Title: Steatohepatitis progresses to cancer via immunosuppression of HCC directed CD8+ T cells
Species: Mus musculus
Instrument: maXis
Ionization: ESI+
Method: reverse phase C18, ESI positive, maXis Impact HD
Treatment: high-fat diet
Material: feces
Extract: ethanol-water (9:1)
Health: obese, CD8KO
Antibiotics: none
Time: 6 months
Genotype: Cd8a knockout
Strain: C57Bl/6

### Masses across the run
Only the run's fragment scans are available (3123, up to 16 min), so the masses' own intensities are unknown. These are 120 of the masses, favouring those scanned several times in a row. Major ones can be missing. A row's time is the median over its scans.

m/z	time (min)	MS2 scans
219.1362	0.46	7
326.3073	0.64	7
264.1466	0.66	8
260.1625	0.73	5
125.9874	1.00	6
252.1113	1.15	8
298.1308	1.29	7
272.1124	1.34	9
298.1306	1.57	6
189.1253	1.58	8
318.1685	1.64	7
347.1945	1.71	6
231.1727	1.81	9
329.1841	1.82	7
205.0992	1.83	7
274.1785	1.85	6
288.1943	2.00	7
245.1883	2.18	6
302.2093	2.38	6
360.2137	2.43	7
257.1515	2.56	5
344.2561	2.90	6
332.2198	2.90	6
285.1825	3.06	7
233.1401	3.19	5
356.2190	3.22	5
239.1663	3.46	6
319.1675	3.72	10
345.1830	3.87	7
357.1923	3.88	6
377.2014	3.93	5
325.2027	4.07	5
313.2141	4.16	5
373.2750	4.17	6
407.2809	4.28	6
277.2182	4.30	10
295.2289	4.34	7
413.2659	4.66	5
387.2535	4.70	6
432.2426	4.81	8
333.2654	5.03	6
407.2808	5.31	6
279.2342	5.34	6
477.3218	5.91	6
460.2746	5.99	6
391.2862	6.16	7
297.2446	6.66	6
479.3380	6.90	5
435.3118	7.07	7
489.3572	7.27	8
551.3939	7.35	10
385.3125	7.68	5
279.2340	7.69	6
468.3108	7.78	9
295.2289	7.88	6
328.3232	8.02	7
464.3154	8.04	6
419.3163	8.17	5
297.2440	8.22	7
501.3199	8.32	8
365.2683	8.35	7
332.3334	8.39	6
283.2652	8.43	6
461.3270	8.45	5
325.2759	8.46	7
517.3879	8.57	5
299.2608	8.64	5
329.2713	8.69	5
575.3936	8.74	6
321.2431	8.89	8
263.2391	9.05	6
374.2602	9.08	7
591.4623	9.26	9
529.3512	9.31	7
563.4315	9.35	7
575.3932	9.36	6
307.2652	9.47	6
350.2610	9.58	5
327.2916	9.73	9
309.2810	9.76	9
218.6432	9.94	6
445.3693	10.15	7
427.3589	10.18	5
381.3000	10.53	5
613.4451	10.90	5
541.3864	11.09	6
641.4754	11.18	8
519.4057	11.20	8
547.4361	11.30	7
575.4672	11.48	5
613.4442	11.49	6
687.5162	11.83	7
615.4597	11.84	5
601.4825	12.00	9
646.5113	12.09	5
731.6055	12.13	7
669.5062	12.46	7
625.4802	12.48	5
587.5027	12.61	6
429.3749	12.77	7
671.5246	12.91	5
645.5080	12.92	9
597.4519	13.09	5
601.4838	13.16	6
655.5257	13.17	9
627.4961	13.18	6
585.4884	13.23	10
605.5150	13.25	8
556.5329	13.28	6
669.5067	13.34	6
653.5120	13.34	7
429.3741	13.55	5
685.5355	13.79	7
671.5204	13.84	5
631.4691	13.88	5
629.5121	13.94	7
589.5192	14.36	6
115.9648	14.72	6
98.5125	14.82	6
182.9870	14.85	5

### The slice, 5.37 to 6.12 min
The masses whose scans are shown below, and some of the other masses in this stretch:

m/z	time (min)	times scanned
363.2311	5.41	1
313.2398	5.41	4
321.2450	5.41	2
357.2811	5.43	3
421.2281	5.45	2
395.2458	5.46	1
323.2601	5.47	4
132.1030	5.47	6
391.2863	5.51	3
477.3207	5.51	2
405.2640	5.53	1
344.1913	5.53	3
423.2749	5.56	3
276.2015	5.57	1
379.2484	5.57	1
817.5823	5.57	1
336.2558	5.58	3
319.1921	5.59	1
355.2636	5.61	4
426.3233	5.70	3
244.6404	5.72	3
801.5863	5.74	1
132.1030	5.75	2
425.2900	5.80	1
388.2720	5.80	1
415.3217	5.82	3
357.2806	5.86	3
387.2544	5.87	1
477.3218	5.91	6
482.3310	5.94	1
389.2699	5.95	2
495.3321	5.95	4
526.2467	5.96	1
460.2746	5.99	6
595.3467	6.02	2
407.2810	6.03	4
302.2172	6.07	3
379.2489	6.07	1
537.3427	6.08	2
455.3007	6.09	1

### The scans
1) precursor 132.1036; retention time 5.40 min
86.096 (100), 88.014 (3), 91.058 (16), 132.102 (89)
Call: Tentative composition C6H14NO2+. Estimated probability 0.64. Class: Carboxylic acids and derivatives.
Peak assignments:
m/z 132.102 C6H14NO2+ precursor
m/z 86.096 C5H12N+ loss of CH2O2

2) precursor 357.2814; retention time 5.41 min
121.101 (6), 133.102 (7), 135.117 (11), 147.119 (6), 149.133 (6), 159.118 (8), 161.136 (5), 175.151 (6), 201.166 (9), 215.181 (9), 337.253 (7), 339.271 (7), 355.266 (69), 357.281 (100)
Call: Composition C24H37O2+; not identified further.

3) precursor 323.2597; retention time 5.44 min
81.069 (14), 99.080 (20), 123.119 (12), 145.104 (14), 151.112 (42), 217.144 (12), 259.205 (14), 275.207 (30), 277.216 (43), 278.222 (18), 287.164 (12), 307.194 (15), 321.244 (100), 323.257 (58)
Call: Composition C20H35O3+; not identified further.

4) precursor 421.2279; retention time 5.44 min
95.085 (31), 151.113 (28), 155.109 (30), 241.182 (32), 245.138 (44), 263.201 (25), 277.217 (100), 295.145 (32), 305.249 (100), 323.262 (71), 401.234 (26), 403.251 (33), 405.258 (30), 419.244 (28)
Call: By mass alone: 155.109 C9H15O2+. No formula scored well. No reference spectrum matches.

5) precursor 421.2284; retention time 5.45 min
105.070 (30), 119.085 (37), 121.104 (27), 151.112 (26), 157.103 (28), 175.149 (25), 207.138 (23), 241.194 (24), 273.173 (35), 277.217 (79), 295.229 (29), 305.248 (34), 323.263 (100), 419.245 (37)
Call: By mass alone: 157.103 C12H13+. No formula scored well. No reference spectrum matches.

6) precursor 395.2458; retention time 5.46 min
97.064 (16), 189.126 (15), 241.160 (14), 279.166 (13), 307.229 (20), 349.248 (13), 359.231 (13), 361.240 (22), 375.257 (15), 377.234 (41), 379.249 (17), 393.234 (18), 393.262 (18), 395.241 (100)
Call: Neutral losses: H2O to 377.234. Ranked ion formulas (unconfirmed): C23H31N4O2+ 0.34. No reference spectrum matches.

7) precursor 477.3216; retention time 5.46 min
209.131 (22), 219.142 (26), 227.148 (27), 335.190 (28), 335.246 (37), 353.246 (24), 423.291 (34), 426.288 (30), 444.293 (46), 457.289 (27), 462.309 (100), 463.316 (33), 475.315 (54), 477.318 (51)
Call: Neutral losses: 3 H2O to 423.291. No formula scored well. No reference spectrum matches.

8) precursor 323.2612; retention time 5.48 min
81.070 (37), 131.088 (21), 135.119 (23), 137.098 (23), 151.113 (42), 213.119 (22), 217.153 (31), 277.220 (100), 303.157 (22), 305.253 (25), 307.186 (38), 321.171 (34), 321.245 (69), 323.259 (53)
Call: Tentative composition C20H35O3+. Much of the strong signal is not assigned to this ion.

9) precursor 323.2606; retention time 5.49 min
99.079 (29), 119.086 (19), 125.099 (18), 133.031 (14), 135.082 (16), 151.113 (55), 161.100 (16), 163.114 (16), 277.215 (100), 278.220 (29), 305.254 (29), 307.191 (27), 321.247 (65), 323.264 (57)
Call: Ranked ion formulas (unconfirmed): C20H35O3+ 0.88. If right, neutral C20H34O3, [M+H]+. If C20H35O3+: fragments: 277.215 C18H29O2+, 163.114 C11H15O+, 151.113 C10H15O+, 135.082 C9H11O+, 119.086 C9H11+. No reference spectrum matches.

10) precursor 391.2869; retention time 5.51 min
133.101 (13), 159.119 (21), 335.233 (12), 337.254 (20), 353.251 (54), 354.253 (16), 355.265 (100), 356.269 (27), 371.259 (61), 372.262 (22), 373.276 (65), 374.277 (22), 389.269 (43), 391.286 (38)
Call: Composition C24H39O4+; not identified further.

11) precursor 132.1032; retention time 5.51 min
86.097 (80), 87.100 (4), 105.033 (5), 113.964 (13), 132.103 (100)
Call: Tentatively Leucine, CC(C)CC(N)C(=O)O or a related isomer (C6H13NO2, [M+H]+). Estimated probability 0.61. Class: Carboxylic acids and derivatives.
Peak assignments:
m/z 132.103 C6H14NO2+ precursor
m/z 86.097 C5H12N+ loss of CH2O2

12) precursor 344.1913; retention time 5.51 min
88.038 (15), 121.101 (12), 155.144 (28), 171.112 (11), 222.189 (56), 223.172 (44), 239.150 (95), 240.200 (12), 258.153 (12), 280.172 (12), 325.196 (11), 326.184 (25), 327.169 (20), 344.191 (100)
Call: Likely formula C17H29NO4S ([M+H]+, ion C17H30NO4S+). Estimated probability 0.75.
Peak assignments:
m/z 344.191 C17H30NO4S+ precursor
m/z 258.153 C13H24NO2S+ loss of C4H6O2
m/z 239.150 C14H23OS+ loss of C3H7NO3
m/z 223.172 C14H23O2+ loss of C3H7NO2S
m/z 155.144 C10H19O+ loss of C7H11NO3S
m/z 121.101 C9H13+
m/z 88.038 C3H6NO2+

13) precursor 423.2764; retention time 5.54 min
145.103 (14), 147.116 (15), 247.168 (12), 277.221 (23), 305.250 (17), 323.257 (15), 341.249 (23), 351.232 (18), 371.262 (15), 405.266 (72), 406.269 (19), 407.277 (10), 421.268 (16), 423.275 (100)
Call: Tentative composition C24H39O6+. Estimated probability 0.84.
Peak assignments:
m/z 423.275 C24H39O6+ precursor
m/z 405.266 C24H37O5+ loss of H2O
m/z 351.232 C24H31O2+
m/z 341.249 C23H33O2+
m/z 323.257 C20H35O3+ loss of C4H4O3
m/z 305.250 C20H33O2+ loss of C4H6O4
m/z 145.103 C11H13+

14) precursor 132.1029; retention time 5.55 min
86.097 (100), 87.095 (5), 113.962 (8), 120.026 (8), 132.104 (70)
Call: Tentatively Leucine, CC(C)CC(N)C(=O)O or a related isomer (C6H13NO2, [M+H]+). Estimated probability 0.61. Class: Carboxylic acids and derivatives.
Peak assignments:
m/z 132.104 C6H14NO2+ precursor
m/z 86.097 C5H12N+ loss of CH2O2

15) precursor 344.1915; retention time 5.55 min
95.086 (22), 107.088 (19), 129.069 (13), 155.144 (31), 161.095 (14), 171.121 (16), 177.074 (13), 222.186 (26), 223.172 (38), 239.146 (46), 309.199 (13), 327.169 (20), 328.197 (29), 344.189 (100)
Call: Tentative composition C17H30NO4S+. This scan alone may not settle the call. Estimated probability 0.85.
Peak assignments:
m/z 344.189 C17H30NO4S+ precursor
m/z 223.172 C14H23O2+ loss of C3H7NO2S
m/z 222.186 C14H24NO+ loss of C3H6O3S
m/z 177.074 C11H13S+
m/z 171.121 C10H19S+ loss of C7H11NO4
m/z 155.144 C10H19O+ loss of C7H11NO3S
m/z 95.086 C7H11+

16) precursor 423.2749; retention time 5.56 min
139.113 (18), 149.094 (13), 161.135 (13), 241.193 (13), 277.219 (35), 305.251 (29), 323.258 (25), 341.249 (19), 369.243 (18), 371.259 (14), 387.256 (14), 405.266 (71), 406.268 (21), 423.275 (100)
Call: Tentative composition C24H39O6+. Estimated probability 0.61.
Peak assignments:
m/z 423.275 C24H39O6+ precursor
m/z 405.266 C24H37O5+ loss of H2O
m/z 387.256 C24H35O4+ loss of 2 H2O
m/z 369.243 C24H33O3+ loss of 3 H2O
m/z 341.249 C23H33O2+
m/z 323.258 C20H35O3+ loss of C4H4O3
m/z 305.251 C20H33O2+ loss of C4H6O4
m/z 277.219 C18H29O2+ loss of C6H10O4
m/z 139.113 C9H15O+

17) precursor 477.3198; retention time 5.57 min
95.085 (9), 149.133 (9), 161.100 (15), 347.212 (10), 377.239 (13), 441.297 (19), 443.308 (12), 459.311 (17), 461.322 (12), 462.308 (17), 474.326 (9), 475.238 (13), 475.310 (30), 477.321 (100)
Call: Neutral losses: H2O to 459.311, 2 H2O to 441.297. No formula scored well. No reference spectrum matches.

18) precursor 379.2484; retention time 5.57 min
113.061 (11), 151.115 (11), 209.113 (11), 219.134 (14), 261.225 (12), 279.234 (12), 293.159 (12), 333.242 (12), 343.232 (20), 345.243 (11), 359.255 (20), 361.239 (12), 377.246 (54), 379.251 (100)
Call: Tentative composition C22H35O5+.

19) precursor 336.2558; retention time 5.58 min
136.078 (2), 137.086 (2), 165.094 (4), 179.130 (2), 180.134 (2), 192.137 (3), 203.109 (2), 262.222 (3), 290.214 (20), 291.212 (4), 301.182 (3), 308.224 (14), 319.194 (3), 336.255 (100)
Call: Tentative composition C20H34NO3+. Estimated probability 0.62.
Peak assignments:
m/z 336.255 C20H34NO3+ precursor
m/z 308.224 C18H30NO3+ loss of C2H4
m/z 290.214 C18H28NO2+ loss of C2H6O

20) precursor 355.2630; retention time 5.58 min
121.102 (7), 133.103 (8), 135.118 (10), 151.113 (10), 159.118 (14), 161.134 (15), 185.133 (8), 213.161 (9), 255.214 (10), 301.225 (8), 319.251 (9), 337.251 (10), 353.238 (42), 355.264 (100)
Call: Tentative composition C24H35O2+.

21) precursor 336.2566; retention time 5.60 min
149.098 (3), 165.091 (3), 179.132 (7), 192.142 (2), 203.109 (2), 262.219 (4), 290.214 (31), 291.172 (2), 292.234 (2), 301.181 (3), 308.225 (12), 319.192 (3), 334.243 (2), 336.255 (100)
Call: Tentative composition C20H34NO3+. This scan alone may not settle the call. Estimated probability 0.66.
Possible structures for C20H33NO3 [M+H]+ (probability):
ethyl 4-(11-hydroxyundecylamino)benzoate, CCOC(=O)c1ccc(NCCCCCCCCCCCO)cc1 (12%)
not listed (88%)
Peak assignments:
m/z 336.255 C20H34NO3+ precursor
m/z 308.225 C18H30NO3+ loss of C2H4
m/z 290.214 C18H28NO2+ loss of C2H6O
m/z 262.219 C17H28NO+ loss of C3H6O2
m/z 165.091 C10H13O2+ loss of C10H21NO
m/z 149.098 C10H13O+ loss of C10H21NO2

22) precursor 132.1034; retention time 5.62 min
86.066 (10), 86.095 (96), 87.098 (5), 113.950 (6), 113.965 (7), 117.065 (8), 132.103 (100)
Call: Tentative composition C6H14NO2+. This scan alone may not settle the call.

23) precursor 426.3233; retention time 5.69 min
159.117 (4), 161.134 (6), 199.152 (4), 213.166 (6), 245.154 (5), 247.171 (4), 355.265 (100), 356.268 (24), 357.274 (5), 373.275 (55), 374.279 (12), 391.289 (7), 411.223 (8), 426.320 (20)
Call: Likely formula C24H40O5 ([M+NH4]+, ion C24H44NO5+). Estimated probability 0.79. Class: Steroids and steroid derivatives. This scan alone may not settle the call.
Possible structures for C24H40O5 [M+NH4]+ (probability):
Muricholic acid, CC(CCC(=O)O)C1CCC2C3C(O)C(O)C4CC(O)CCC4(C)C3CCC12C (20%)
cholic acid, CC(CCC(=O)O)C1CCC2C3C(O)CC4CC(O)CCC4(C)C3CC(O)C12C (4%)
CC(CCC(=O)O)C1CC(O)C2C3CCC4CC(O)CCC4(C)C3C(O)CC12C (3%)
1beta,3alpha,7alpha-Trihydroxy-5beta-cholan-24-oic Acid, CC(CCC(=O)O)C1CCC2C3C(O)CC4CC(O)CC(O)C4(C)C3CCC12C (3%)
1,3,12-Trihydroxycholan-24-oic acid, CC(CCC(=O)O)C1CCC2C3CCC4CC(O)CC(O)C4(C)C3CC(O)C12C (3%)
not listed (67%)
Peak assignments:
m/z 426.320 C24H44NO5+ precursor
m/z 391.289 C24H39O4+ loss of H2O + NH3
m/z 373.275 C24H37O3+ loss of 2 H2O + NH3
m/z 355.265 C24H35O2+
m/z 213.166 C16H21+
m/z 161.134 C12H17+
m/z 159.117 C12H15+

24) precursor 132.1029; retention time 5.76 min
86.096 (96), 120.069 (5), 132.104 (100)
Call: Likely formula C6H13NO2 ([M+H]+, ion C6H14NO2+). Estimated probability 0.85. Class: Carboxylic acids and derivatives. This scan alone may not settle the call.
Peak assignments:
m/z 132.104 C6H14NO2+ precursor
m/z 86.096 C5H12N+ loss of CH2O2

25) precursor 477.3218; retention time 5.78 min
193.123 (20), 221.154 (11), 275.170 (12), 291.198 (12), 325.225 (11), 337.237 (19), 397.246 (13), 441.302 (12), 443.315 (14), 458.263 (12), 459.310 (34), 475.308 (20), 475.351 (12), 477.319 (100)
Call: Tentative composition C28H45O6+. This ion alone may not settle the call.

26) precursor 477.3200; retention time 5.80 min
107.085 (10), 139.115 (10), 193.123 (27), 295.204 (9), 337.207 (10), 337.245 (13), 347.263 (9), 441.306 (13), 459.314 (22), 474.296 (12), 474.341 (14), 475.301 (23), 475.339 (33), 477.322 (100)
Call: Tentative composition C28H45O6+. This ion alone may not settle the call.

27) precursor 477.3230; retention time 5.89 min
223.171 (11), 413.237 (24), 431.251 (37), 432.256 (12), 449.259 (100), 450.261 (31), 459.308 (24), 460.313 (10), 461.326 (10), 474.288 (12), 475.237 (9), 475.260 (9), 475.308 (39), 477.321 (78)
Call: Tentative composition C28H45O6+. This ion alone may not settle the call. Much of the strong signal is not assigned to this ion.

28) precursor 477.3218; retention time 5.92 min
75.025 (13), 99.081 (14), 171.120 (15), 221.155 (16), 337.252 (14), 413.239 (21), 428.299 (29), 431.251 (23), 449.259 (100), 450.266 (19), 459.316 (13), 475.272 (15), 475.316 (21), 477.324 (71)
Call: Tentative composition C28H45O6+. This ion alone may not settle the call. Much of the strong signal is not assigned to this ion.

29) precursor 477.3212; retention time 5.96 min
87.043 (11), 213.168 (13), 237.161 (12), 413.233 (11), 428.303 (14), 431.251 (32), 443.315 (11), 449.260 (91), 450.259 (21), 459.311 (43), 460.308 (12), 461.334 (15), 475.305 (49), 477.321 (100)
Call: Neutral losses: H2O to 459.311. By mass alone: 87.043 C4H7O2+. No formula scored well. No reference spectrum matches.

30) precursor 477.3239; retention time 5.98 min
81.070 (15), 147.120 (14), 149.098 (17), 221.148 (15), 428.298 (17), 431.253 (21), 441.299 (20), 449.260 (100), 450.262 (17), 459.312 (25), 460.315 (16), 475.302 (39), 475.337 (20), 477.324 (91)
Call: Tentative composition C28H45O6+. This ion alone may not settle the call.

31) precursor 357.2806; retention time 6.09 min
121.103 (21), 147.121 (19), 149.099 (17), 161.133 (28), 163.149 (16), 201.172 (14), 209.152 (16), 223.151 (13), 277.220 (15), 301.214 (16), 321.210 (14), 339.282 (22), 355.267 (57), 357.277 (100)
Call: Tentative composition C24H37O2+.

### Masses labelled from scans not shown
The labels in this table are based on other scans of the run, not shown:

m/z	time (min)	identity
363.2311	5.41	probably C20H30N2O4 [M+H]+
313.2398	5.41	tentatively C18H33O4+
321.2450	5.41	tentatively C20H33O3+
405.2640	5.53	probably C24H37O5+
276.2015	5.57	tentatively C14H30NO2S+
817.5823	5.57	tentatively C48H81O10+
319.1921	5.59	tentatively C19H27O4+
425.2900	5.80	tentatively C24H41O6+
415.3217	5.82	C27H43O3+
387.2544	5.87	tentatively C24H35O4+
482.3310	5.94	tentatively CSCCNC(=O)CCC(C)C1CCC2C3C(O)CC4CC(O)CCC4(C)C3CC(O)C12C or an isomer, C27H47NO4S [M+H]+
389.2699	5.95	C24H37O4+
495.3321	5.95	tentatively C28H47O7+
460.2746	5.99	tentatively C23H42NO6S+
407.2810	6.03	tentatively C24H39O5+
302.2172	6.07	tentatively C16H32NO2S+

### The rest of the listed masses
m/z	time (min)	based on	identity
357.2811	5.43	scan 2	probably C24H37O2+
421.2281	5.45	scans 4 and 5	unassigned
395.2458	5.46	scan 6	unassigned
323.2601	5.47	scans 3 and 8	probably C20H35O3+
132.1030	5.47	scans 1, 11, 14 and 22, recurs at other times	tentatively Leucine or an isomer, C6H13NO2 [M+H]+ (perhaps background, or a peak's tail)
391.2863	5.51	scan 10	probably C24H39O4+
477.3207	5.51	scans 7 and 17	unassigned
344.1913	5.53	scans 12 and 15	probably C17H29NO4S [M+H]+
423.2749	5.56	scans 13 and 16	tentatively C24H39O6+
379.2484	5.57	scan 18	tentatively C22H35O5+
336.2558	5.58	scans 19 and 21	tentatively C20H34NO3+
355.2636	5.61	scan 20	tentatively C24H35O2+
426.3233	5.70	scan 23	probably C24H40O5 [M+NH4]+
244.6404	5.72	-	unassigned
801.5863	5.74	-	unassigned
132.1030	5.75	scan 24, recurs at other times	probably C6H13NO2 [M+H]+ (perhaps background, or a peak's tail)
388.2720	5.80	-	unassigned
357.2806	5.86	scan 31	tentatively C24H37O2+
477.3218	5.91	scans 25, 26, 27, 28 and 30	tentatively C28H45O6+
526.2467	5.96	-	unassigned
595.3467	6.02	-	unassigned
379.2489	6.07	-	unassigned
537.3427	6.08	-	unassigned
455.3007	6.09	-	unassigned